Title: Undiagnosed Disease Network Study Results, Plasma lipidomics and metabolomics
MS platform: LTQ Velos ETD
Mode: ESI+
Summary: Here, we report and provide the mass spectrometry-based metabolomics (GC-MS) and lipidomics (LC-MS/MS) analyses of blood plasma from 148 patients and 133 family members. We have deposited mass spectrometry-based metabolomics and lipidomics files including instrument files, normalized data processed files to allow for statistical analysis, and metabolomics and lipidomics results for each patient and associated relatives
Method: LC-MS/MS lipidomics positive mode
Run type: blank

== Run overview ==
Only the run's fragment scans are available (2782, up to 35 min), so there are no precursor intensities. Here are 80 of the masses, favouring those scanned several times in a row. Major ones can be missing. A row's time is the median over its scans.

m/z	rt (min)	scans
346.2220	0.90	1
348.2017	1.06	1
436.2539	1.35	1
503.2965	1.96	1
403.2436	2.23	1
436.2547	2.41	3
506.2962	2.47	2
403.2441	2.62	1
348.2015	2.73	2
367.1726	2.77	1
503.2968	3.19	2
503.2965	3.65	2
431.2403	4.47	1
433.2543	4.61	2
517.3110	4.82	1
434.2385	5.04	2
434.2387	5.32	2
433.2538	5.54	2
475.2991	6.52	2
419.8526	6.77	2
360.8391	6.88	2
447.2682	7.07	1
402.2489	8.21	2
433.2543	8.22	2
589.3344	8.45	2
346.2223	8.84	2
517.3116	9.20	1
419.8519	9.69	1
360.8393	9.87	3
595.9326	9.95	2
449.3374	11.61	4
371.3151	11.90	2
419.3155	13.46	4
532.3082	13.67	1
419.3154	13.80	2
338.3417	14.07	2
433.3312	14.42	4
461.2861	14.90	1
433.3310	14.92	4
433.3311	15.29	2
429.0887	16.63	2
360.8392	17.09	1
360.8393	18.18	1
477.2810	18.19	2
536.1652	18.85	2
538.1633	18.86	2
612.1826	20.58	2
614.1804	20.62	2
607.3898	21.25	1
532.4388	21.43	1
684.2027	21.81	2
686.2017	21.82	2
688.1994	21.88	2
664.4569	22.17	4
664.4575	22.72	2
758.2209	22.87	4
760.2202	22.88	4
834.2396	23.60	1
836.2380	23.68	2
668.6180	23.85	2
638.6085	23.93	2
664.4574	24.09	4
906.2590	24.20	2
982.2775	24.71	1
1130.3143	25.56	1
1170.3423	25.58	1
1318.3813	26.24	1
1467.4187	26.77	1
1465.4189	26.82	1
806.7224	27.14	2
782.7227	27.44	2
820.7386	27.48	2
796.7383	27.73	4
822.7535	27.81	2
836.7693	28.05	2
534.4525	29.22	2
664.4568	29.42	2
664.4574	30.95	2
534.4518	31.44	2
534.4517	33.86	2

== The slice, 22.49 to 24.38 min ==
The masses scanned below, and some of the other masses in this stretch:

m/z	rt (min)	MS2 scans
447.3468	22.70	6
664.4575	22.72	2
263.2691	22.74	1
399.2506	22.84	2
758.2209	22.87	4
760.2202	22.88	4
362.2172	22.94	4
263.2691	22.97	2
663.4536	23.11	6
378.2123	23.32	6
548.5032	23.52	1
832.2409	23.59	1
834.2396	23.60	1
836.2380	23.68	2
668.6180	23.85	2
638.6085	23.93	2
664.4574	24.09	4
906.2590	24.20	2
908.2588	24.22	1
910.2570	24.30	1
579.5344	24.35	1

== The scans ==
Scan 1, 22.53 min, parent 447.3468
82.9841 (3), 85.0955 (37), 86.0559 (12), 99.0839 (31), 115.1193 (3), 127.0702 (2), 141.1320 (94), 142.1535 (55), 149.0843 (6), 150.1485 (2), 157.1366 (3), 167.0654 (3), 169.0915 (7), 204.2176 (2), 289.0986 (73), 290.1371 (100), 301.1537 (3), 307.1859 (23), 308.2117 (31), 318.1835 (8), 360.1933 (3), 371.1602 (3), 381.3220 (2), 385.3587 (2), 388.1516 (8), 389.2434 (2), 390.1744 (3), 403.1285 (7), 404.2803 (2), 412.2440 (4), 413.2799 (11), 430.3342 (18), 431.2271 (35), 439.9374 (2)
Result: Ion formula probably C28H47O4+. This scan alone may not settle the call. Much of the strong signal is not assigned to this ion.

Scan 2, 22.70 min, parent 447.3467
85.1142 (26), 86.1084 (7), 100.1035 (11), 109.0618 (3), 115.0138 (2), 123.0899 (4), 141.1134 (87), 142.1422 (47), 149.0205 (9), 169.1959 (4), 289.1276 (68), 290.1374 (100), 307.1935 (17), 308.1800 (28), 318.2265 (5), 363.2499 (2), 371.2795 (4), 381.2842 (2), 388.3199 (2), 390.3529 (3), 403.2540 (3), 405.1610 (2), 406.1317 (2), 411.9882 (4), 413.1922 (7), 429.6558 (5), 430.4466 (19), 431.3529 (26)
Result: Ion formula probably C28H47O4+. This scan alone may not settle the call. Much of the strong signal is not assigned to this ion.

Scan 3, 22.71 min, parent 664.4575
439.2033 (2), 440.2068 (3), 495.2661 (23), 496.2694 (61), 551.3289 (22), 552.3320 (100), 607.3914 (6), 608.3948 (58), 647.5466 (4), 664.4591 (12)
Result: Ion formula probably C42H64O4P+. What was isolated is the M+1 isotope of that ion.

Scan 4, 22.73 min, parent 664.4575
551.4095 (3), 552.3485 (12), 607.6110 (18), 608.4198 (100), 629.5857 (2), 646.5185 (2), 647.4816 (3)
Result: Ion formula probably C42H64O4P+. What was isolated is the M+1 isotope of that ion.

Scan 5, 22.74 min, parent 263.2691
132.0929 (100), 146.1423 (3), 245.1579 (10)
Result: Ion formula probably C14H35N2O2+. This scan alone may not settle the call.

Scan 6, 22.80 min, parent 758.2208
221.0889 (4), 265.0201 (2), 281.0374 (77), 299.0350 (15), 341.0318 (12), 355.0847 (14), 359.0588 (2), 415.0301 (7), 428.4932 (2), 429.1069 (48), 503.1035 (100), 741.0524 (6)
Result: Likely siloxane background ion. This scan alone may not settle the call. Confidence 0.93.

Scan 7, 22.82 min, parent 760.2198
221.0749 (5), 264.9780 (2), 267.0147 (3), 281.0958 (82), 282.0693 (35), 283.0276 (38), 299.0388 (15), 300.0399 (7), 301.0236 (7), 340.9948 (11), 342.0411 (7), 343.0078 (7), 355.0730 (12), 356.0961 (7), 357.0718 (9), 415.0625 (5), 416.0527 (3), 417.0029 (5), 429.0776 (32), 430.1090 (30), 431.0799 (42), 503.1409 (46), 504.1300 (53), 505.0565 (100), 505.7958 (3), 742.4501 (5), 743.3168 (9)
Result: Likely siloxane background ion. This scan alone may not settle the call. Confidence 0.93.

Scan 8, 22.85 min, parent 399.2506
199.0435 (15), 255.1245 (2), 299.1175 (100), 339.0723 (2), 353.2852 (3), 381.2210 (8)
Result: The ion is C18H40O7P+. This scan alone may not settle the call. Much of the strong signal is not assigned to this ion.

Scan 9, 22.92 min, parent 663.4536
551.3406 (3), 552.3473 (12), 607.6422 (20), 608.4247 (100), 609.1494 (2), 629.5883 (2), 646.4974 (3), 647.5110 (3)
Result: The ion is C42H64O4P+. This scan alone may not settle the call.

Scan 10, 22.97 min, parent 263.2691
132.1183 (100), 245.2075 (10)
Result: Ion formula probably C14H35N2O2+. This scan alone may not settle the call. Much of the strong signal is not assigned to this ion.

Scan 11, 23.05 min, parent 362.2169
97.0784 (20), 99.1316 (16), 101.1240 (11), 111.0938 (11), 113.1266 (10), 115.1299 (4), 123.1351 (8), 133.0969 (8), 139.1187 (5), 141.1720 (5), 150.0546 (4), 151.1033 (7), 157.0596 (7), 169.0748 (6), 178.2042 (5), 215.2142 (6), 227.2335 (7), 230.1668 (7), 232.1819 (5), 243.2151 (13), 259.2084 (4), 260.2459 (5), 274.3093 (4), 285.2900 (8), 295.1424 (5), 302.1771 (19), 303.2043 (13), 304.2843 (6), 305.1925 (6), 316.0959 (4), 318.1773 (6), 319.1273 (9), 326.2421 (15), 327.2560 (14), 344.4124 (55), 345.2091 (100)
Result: Ion formula probably C17H32NO7+. This scan alone may not settle the call.

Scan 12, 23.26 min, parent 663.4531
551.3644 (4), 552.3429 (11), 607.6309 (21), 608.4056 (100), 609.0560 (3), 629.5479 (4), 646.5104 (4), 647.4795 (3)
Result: The ion is C42H64O4P+. This scan alone may not settle the call. Much of the strong signal is not assigned to this ion.

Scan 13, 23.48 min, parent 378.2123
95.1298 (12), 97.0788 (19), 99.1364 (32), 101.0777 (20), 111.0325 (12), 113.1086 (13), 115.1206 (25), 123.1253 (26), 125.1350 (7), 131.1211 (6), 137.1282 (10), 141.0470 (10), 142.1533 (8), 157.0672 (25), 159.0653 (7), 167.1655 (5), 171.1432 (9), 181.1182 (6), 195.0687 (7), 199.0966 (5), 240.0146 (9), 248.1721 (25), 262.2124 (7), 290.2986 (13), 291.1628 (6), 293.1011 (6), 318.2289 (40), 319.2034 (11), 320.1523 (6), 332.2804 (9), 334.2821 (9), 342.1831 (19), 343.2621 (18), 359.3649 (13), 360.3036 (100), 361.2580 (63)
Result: Ion formula probably C17H32NO8+. This scan alone may not settle the call.

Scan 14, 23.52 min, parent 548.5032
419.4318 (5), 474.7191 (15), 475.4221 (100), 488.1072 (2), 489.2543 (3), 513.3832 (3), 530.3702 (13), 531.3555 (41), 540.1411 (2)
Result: The ion is C35H66NO3+. This scan alone may not settle the call. Much of the strong signal is not assigned to this ion.

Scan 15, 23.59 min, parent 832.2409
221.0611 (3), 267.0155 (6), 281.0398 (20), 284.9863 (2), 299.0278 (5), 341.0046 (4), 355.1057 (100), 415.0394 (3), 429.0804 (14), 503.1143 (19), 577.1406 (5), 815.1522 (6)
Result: Likely siloxane background ion. This scan alone may not settle the call. Confidence 0.93.

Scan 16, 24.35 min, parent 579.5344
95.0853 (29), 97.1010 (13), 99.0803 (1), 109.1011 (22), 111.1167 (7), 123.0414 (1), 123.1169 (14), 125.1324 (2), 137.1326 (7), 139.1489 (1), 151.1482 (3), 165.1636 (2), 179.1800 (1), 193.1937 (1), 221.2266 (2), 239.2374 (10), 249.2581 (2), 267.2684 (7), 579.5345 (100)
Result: The ion is C37H71O4+. Confidence 1.00.
Fragment ions:
  95.0853 C7H11+
  97.1010 C7H13+
  109.1011 C8H13+
  111.1167 C8H15+
  123.1169 C9H15+
  125.1324 C9H17+
  137.1326 C10H17+
  151.1482 C11H19+
  165.1636 C12H21+
  179.1800 C13H23+
  221.2266 C16H29+
  239.2374 C16H31O+
  249.2581 C18H33+
  267.2684 C18H35O+
  579.5345 precursor

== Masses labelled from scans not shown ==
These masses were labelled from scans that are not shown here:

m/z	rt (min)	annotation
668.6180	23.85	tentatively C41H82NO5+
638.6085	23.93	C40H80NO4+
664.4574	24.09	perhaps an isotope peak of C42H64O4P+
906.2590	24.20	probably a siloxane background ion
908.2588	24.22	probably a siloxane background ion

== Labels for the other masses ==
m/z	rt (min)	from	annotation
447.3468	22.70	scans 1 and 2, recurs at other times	tentatively C28H47O4+ (the spectrum may be mixed) (perhaps background, or a peak's tail)
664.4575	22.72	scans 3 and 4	perhaps an isotope peak of C42H64O4P+
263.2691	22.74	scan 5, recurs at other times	tentatively C14H35N2O2+ (perhaps background, or a peak's tail)
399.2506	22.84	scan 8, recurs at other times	probably C18H40O7P+ (the spectrum may be mixed) (perhaps background, or a peak's tail)
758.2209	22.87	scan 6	probably a siloxane background ion
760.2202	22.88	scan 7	probably a siloxane background ion
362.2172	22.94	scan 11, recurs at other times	tentatively C17H32NO7+ (perhaps background, or a peak's tail)
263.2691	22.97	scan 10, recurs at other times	tentatively C14H35N2O2+ (the spectrum may be mixed) (perhaps background, or a peak's tail)
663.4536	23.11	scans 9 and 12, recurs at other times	probably C42H64O4P+ (perhaps background, or a peak's tail)
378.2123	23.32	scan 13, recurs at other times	tentatively C17H32NO8+ (perhaps background, or a peak's tail)
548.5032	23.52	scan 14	probably C35H66NO3+ (the spectrum may be mixed)
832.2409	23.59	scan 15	probably a siloxane background ion
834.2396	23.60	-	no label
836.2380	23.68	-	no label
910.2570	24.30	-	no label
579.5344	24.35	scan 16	C37H71O4+